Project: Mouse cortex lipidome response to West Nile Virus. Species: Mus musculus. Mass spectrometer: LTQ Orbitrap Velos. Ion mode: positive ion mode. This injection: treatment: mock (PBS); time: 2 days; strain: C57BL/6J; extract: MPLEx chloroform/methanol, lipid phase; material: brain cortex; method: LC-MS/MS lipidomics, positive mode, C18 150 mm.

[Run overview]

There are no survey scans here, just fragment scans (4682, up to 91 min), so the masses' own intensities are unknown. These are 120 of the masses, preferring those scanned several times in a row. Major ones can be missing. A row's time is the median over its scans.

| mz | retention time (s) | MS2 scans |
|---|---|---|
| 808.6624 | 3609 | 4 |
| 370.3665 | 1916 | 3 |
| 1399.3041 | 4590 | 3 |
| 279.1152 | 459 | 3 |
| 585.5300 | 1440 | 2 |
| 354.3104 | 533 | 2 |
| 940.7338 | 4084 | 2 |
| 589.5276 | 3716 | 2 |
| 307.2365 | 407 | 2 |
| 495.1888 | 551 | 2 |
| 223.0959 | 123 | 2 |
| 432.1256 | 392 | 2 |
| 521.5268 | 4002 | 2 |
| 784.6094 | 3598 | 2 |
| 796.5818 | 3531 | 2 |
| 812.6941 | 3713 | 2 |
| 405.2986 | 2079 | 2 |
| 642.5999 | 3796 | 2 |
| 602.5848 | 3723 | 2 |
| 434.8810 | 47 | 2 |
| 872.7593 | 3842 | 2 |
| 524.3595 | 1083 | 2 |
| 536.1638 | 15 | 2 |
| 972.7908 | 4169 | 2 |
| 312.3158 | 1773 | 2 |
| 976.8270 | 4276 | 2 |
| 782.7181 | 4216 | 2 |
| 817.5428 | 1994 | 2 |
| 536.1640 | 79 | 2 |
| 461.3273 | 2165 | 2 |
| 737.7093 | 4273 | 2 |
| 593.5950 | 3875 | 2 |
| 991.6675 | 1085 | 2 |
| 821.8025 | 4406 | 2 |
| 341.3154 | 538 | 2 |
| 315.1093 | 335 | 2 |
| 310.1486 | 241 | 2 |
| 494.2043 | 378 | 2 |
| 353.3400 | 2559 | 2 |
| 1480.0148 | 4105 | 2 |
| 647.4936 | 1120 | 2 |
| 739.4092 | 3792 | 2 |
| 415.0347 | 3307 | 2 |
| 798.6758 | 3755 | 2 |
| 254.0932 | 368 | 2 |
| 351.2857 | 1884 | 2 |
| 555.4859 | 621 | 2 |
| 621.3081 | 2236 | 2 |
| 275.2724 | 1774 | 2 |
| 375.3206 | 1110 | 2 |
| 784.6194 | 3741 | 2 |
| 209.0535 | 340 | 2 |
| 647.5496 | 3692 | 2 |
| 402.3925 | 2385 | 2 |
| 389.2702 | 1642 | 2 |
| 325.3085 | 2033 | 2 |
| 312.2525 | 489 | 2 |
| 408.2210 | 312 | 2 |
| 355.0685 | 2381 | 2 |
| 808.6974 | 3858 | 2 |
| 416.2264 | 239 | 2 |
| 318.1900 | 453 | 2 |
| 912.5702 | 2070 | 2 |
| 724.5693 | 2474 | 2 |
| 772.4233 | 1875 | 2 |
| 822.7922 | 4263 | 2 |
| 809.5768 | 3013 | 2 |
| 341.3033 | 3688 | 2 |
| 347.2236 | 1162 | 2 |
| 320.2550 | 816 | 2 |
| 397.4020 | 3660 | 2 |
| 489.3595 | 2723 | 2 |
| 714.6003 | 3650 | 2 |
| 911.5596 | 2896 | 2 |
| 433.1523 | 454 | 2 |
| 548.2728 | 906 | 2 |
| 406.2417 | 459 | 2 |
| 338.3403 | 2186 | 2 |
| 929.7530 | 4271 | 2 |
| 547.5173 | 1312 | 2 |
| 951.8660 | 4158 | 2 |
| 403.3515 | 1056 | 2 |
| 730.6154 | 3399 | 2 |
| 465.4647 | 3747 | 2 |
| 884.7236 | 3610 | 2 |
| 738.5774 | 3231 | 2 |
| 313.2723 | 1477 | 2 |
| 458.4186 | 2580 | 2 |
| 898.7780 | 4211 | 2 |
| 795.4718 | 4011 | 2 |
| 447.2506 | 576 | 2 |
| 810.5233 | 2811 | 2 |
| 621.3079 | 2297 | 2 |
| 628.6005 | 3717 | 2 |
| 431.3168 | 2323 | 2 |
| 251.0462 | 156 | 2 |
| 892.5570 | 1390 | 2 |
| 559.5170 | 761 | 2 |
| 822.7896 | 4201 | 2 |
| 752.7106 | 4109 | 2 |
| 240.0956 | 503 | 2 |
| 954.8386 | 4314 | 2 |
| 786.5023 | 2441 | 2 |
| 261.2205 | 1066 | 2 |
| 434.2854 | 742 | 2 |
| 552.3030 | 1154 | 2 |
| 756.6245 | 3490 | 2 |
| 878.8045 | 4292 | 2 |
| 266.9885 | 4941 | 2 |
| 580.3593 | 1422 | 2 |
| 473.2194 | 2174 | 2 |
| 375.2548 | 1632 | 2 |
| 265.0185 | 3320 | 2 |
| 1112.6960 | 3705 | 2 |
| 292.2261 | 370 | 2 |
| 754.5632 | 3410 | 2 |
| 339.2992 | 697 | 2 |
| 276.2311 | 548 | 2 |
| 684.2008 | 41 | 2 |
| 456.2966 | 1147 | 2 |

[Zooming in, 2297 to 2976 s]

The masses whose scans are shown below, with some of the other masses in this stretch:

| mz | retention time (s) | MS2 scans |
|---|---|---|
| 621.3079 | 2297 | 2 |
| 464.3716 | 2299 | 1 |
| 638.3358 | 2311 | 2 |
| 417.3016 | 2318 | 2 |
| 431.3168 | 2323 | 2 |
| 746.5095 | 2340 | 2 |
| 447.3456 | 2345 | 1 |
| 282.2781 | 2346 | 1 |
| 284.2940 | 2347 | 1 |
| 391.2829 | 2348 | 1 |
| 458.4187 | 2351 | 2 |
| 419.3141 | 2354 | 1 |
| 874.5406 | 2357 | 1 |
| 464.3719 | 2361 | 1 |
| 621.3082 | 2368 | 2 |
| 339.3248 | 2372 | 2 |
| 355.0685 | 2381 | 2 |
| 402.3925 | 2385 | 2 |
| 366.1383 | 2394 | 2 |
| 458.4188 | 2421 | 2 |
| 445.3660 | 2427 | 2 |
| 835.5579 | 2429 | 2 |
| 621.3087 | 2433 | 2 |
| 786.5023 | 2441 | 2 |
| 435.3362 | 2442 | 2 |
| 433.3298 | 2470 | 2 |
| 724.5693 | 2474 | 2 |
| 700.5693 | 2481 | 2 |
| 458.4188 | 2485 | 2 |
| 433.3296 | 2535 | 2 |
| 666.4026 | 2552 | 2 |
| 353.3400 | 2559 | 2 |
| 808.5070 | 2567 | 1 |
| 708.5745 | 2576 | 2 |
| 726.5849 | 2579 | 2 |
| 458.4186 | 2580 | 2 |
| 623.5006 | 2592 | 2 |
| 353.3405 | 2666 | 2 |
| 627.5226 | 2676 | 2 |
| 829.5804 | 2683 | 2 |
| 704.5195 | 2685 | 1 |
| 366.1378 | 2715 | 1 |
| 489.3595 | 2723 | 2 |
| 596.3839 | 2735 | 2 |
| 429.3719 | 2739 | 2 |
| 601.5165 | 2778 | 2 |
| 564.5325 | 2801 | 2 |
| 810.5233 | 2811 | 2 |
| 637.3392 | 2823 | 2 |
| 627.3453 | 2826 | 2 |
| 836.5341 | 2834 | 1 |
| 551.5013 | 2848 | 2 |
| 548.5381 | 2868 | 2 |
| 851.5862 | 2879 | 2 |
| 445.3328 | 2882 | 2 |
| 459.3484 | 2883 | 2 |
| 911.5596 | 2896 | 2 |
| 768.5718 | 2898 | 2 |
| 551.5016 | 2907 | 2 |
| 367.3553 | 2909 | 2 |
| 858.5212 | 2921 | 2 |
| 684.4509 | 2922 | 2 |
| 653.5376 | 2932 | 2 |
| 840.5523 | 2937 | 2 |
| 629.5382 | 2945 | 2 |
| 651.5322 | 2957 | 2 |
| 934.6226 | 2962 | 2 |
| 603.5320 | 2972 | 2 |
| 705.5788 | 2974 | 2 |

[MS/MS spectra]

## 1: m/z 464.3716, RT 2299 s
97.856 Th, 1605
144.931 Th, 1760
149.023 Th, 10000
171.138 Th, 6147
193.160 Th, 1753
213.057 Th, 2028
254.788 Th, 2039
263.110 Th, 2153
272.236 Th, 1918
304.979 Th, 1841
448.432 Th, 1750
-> Composition C28H50NO4+; not identified further. Confidence 0.96.
Candidates for C28H46O4 [M+NH4]+, with the chance of each:
  Didecyl phthalate, CCCCCCCCCCOC(=O)c1ccccc1C(=O)OCCCCCCCCCC: 0.18
  other: 0.82
Peak formulas, by exact mass:
  m/z 272.236 C19H30N+
  m/z 171.138 C10H19O2+
  m/z 149.023 C8H5O3+

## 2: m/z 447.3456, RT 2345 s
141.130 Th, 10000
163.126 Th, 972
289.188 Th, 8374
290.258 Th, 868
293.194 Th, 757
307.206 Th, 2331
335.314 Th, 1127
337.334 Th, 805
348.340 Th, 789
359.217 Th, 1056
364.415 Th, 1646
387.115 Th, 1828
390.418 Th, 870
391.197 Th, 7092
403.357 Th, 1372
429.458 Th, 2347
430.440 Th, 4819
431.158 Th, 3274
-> Best ion formula, uncertain: C28H47O4+. This scan alone may not settle the call. Much of the strong signal is not assigned to this ion.

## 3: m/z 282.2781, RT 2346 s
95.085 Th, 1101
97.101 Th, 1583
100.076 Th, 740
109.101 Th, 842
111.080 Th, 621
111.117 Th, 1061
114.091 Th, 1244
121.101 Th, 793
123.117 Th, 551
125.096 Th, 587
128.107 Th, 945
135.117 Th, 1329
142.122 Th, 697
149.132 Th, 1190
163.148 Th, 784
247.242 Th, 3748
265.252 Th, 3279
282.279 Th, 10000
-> A weak lead: FA 18:1 amide, C18H35NO, [M+H]+. Confidence 0.53.
Peak formulas, by exact mass:
  m/z 282.279 precursor
  m/z 265.252 C18H33O+ loss of NH3
  m/z 247.242 C18H31+ loss of H2O + NH3
  m/z 149.132 C11H17+
  m/z 142.122 C8H16NO+
  m/z 135.117 C10H15+
  m/z 128.107 C7H14NO+
  m/z 125.096 C8H13O+
  m/z 123.117 C9H15+
  m/z 121.101 C9H13+
  m/z 114.091 C6H12NO+
  m/z 111.117 C8H15+
  m/z 111.080 C7H11O+
  m/z 109.101 C8H13+
  m/z 100.076 C5H10NO+
  m/z 97.101 C7H13+
  m/z 95.085 C7H11+

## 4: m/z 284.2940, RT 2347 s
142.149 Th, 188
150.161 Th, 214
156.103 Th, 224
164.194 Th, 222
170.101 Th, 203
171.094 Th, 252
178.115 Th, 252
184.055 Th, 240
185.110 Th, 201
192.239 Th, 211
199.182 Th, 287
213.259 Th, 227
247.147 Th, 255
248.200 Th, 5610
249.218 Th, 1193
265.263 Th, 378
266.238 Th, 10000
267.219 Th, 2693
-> Best ion formula, uncertain: C18H38NO+. This scan alone may not settle the call. Much of the strong signal is not assigned to this ion.

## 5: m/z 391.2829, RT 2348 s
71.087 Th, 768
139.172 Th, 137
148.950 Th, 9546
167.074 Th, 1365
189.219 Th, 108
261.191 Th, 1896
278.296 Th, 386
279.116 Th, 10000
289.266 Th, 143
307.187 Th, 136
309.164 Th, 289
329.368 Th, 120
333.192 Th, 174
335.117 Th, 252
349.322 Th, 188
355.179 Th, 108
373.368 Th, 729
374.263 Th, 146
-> Best ion formula, uncertain: C24H39O4+. This scan alone may not settle the call. Much of the strong signal is not assigned to this ion.

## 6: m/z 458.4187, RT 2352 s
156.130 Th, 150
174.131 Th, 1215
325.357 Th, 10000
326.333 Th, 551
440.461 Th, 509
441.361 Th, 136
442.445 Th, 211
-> Composition C27H56NO4+; not identified further. This scan alone may not settle the call.

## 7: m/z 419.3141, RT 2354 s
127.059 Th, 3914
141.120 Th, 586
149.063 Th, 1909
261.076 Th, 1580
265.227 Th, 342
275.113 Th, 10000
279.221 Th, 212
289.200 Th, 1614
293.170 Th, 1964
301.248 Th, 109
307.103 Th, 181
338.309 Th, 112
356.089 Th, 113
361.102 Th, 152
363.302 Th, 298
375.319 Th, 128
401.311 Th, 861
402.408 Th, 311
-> Composition C26H43O4+; not identified further. This scan alone may not settle the call. Much of the strong signal is not assigned to this ion.

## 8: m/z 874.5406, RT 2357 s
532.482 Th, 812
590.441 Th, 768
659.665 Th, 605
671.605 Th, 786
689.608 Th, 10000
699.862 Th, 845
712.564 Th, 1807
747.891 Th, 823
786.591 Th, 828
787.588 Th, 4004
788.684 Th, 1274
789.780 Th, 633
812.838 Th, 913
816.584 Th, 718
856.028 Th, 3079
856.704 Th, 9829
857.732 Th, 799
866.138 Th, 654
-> A weak lead: PI 36:5, C45H77O13P, [M+NH4]+.

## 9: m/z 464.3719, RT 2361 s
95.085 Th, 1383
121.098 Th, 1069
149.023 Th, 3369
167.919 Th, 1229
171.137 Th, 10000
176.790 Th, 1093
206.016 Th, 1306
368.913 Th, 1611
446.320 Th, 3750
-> C28H50NO4+; most likely C28H46O4 as [M+NH4]+. No structure assigned. Confidence 0.70.
Candidates for C28H46O4 [M+NH4]+, with the chance of each:
  Didecyl phthalate, CCCCCCCCCCOC(=O)c1ccccc1C(=O)OCCCCCCCCCC: 0.27
  other: 0.73
Peak formulas, by exact mass:
  m/z 171.137 C10H19O2+
  m/z 149.023 C8H5O3+
  m/z 95.085 C7H11+

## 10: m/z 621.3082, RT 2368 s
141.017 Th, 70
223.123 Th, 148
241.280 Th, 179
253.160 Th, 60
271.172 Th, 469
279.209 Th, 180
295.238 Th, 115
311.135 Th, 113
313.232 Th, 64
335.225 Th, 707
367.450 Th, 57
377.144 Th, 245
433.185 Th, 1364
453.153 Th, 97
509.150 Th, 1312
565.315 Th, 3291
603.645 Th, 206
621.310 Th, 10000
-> Composition C33H51O7P2+; not identified further. This scan alone may not settle the call.

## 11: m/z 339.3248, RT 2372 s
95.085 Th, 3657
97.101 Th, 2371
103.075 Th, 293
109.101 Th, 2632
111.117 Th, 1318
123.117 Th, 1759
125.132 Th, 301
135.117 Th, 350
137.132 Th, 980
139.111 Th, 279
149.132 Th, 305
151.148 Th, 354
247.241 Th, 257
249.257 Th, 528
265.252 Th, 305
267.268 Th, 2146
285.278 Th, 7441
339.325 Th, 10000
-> Composition C22H43O2+; not identified further. Confidence 0.98.
Peak formulas, by exact mass:
  m/z 339.325 precursor
  m/z 285.278 C18H37O2+ loss of C4H6
  m/z 267.268 C18H35O+ loss of C4H8O
  m/z 265.252 C18H33O+ loss of C4H10O
  m/z 249.257 C18H33+ loss of C4H10O2
  m/z 151.148 C11H19+
  m/z 149.132 C11H17+
  m/z 137.132 C10H17+
  m/z 135.117 C10H15+
  m/z 125.132 C9H17+
  m/z 123.117 C9H15+
  m/z 111.117 C8H15+
  m/z 109.101 C8H13+
  m/z 97.101 C7H13+
  m/z 95.085 C7H11+

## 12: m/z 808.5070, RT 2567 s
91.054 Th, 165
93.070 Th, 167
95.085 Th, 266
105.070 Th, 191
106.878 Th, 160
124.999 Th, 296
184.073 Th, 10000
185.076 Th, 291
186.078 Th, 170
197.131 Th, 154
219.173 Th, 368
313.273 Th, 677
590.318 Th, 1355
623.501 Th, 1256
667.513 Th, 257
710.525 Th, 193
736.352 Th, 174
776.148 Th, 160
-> C44H75NO10P+; most likely C44H74NO10P as [M+H]+. No structure assigned. Confidence 0.94.
Peak formulas, by exact mass:
  m/z 313.273 C19H37O3+
  m/z 184.073 C5H15NO4P+

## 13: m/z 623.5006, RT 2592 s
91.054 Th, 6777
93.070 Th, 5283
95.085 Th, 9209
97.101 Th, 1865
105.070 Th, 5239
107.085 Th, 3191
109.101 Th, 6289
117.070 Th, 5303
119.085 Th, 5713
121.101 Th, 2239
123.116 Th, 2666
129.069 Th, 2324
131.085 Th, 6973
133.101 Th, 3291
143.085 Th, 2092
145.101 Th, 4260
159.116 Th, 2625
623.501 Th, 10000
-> Composition C41H67O4+; not identified further. Confidence 0.98. Class: Glycerolipids.
Peak formulas, by exact mass:
  m/z 623.501 precursor
  m/z 159.116 C12H15+
  m/z 145.101 C11H13+
  m/z 143.085 C11H11+
  m/z 133.101 C10H13+
  m/z 131.085 C10H11+
  m/z 129.069 C10H9+
  m/z 123.116 C9H15+
  m/z 121.101 C9H13+
  m/z 119.085 C9H11+
  m/z 117.070 C9H9+
  m/z 109.101 C8H13+
  m/z 107.085 C8H11+
  m/z 105.070 C8H9+
  m/z 97.101 C7H13+
  m/z 95.085 C7H11+
  m/z 93.070 C7H9+
  m/z 91.054 C7H7+

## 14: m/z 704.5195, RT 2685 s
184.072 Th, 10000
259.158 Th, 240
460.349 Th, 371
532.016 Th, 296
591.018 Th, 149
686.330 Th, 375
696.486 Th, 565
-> Lipid: PC 30:1 (C38H74NO8P, [M+H]+).

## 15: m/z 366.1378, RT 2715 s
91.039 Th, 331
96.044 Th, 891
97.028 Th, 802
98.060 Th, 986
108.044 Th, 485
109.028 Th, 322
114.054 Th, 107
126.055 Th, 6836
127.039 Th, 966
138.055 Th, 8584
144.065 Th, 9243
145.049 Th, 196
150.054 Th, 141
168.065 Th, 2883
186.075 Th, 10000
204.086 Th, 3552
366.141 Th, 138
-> Composition C14H24NO10+; not identified further. Confidence 1.00. Class: Organooxygen compounds.
Peak formulas, by exact mass:
  m/z 366.141 precursor
  m/z 204.086 C8H14NO5+
  m/z 186.075 C8H12NO4+
  m/z 168.065 C8H10NO3+
  m/z 144.065 C6H10NO3+
  m/z 138.055 C7H8NO2+
  m/z 127.039 C6H7O3+
  m/z 126.055 C6H8NO2+
  m/z 108.044 C6H6NO+
  m/z 98.060 C5H8NO+
  m/z 97.028 C5H5O2+
  m/z 96.044 C5H6NO+

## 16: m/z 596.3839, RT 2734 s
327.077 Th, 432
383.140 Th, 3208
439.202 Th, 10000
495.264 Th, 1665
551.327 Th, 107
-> Ranked ion formulas (unconfirmed): C36H55NO4P+ 0.25.

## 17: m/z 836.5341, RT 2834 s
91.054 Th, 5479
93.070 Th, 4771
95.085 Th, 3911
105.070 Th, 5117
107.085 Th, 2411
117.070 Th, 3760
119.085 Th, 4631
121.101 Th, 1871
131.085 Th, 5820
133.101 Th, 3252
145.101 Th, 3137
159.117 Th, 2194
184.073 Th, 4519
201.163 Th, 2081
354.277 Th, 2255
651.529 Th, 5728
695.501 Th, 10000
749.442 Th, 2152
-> Fragments with one fitting formula: 159.117 C12H15+, 145.101 C11H13+, 133.101 C10H13+, 131.085 C10H11+, 121.101 C9H13+, 119.085 C9H11+, 117.070 C9H9+, 107.085 C8H11+, 105.070 C8H9+, 95.085 C7H11+, 93.070 C7H9+, 91.054 C7H7+. Often a marker: 91.054 (benzyl or tropylium); isomers are possible.

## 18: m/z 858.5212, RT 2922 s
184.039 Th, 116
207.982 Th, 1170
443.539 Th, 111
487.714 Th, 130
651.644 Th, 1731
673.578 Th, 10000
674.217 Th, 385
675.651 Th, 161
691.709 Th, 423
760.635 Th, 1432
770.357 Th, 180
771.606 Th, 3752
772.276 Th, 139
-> C46H78NNaO10P+; most likely C46H78NO10P as [M+Na]+. No structure assigned. Confidence 0.91. Class: Glycerophospholipids. This scan alone may not settle the call.
Peak formulas, by exact mass:
  m/z 673.578 C43H77O5+

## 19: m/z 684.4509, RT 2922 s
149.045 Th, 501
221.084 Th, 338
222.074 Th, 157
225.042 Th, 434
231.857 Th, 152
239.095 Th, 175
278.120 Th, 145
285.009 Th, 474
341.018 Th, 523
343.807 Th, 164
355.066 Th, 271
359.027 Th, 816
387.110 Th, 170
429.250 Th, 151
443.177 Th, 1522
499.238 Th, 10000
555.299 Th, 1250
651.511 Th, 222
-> Likely siloxane background ion. This scan alone may not settle the call. Confidence 0.93.

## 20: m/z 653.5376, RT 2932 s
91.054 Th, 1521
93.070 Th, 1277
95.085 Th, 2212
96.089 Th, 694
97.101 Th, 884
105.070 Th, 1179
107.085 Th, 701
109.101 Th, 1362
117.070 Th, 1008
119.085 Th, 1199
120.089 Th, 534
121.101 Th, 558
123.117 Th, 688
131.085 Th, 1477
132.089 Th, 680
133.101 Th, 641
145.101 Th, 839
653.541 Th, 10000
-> Fragments with one fitting formula: 145.101 C11H13+, 133.101 C10H13+, 131.085 C10H11+, 123.117 C9H15+, 121.101 C9H13+, 119.085 C9H11+, 117.070 C9H9+, 109.101 C8H13+, 107.085 C8H11+, 105.070 C8H9+, 97.101 C7H13+, 95.085 C7H11+, 93.070 C7H9+, 91.054 C7H7+. Often a marker: 91.054 (benzyl or tropylium); isomers are possible.

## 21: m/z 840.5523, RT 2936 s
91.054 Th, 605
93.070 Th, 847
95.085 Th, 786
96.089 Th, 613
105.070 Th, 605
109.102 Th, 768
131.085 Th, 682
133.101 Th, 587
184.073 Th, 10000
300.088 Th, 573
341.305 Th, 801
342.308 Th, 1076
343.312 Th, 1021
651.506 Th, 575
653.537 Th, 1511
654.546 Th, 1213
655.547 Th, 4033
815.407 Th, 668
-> Best ion formula, uncertain: C49H79NO8P+. This scan alone may not settle the call. Confidence 0.53.
Peak formulas, by exact mass:
  m/z 654.546 C42H72NO4+
  m/z 341.305 C21H41O3+
  m/z 184.073 C5H15NO4P+
  m/z 133.101 C10H13+
  m/z 131.085 C10H11+
  m/z 109.102 C8H13+
  m/z 105.070 C8H9+
  m/z 95.085 C7H11+
  m/z 93.070 C7H9+
  m/z 91.054 C7H7+

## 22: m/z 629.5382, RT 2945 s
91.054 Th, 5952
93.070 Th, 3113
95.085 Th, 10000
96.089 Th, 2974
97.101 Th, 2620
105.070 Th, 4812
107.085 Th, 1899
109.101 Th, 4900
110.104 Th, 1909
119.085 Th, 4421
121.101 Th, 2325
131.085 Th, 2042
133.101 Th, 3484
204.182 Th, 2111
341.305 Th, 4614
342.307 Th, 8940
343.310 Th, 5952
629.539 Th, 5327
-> Best ion formula, uncertain: C41H71O4+.

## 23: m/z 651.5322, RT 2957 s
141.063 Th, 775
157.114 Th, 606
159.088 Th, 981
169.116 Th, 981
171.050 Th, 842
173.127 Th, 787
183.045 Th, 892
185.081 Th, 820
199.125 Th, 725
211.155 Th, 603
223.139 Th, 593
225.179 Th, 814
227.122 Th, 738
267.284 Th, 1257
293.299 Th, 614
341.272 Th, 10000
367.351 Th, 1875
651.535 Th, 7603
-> Composition C43H71O4+; not identified further. This scan alone may not settle the call.

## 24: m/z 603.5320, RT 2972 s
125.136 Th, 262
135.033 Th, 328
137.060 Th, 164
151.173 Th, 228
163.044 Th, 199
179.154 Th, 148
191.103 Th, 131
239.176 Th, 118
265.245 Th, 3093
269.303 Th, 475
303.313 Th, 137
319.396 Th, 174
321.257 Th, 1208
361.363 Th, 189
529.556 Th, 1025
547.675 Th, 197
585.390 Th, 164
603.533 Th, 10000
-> Composition C39H71O4+; not identified further. This scan alone may not settle the call.

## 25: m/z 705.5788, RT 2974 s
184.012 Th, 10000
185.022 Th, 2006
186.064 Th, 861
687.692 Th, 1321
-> Best ion formula, uncertain: C39H80N2O6P+. The selected precursor is its M+2 isotope peak. Confidence 0.76.

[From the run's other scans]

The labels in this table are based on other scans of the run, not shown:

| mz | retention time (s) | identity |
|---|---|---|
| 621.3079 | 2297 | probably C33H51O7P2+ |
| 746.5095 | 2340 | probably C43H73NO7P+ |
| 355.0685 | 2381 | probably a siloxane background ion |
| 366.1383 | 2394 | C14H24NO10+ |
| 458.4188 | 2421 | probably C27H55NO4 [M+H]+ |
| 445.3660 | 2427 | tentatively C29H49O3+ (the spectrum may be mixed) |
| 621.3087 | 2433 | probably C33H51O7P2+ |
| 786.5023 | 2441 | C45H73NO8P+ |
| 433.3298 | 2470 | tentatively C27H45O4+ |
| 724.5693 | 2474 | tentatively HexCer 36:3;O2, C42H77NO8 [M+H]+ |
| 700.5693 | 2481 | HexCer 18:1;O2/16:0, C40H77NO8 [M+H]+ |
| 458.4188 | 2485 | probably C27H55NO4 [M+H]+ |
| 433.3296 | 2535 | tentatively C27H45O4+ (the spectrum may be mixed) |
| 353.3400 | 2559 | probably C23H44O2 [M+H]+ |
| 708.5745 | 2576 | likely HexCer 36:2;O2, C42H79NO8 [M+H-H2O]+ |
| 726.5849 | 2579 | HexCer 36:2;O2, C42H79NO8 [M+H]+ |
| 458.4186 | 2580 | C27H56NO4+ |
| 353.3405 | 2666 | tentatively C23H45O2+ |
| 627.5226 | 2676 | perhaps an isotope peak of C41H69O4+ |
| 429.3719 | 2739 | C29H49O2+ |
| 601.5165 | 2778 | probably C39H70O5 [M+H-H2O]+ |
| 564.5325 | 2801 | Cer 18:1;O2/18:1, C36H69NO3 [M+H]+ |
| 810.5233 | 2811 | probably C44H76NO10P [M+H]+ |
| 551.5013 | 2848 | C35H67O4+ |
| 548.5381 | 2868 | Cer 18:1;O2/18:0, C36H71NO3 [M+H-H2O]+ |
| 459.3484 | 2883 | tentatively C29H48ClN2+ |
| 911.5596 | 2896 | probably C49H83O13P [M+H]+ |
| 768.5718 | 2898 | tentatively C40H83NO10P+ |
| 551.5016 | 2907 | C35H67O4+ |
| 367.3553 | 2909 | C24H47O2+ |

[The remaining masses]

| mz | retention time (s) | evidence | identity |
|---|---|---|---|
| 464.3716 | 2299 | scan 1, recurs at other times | C28H50NO4+ (perhaps background, or a peak's tail) |
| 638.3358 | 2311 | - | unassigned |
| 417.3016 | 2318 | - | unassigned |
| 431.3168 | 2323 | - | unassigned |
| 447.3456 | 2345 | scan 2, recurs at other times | tentatively C28H47O4+ (the spectrum may be mixed) (perhaps background, or a peak's tail) |
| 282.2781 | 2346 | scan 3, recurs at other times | tentatively FA 18:1 amide, C18H35NO [M+H]+, usually a lab contaminant (perhaps background, or a peak's tail) |
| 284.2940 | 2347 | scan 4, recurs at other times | tentatively C18H38NO+ (the spectrum may be mixed) (perhaps background, or a peak's tail) |
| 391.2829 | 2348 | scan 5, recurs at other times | tentatively C24H39O4+ (the spectrum may be mixed) (perhaps background, or a peak's tail) |
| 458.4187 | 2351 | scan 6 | probably C27H56NO4+ |
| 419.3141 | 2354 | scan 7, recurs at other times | probably C26H43O4+ (the spectrum may be mixed) (perhaps background, or a peak's tail) |
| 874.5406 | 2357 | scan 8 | tentatively PI 36:5, C45H77O13P [M+NH4]+ |
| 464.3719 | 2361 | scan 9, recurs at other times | probably C28H46O4 [M+NH4]+ (perhaps background, or a peak's tail) |
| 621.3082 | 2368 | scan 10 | probably C33H51O7P2+ |
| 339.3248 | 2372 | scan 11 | C22H43O2+ |
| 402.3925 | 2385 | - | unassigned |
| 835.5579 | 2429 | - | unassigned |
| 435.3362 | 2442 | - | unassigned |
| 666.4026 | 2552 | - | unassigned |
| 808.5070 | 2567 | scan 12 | probably C44H74NO10P [M+H]+ |
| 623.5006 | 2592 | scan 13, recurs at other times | C41H67O4+ (perhaps background, or a peak's tail) |
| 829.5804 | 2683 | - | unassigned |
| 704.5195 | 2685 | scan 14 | PC 30:1, C38H74NO8P [M+H]+ |
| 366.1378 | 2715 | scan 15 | C14H24NO10+ |
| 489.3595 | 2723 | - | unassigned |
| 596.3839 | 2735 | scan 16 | unassigned |
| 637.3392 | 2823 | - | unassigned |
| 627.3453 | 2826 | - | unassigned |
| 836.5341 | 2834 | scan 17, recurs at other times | unassigned (perhaps background, or a peak's tail) |
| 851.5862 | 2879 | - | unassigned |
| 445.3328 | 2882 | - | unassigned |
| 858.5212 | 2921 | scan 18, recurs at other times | probably C46H78NO10P [M+Na]+ (perhaps background, or a peak's tail) |
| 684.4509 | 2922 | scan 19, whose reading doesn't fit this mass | unassigned |
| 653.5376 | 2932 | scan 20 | unassigned |
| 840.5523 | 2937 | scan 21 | tentatively C49H79NO8P+ |
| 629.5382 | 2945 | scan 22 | perhaps an isotope peak of C41H71O4+ |
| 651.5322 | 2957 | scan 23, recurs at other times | probably C43H71O4+ (perhaps background, or a peak's tail) |
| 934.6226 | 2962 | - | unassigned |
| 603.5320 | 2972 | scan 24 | probably C39H71O4+ |
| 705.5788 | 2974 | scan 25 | perhaps an isotope peak of C39H80N2O6P+ |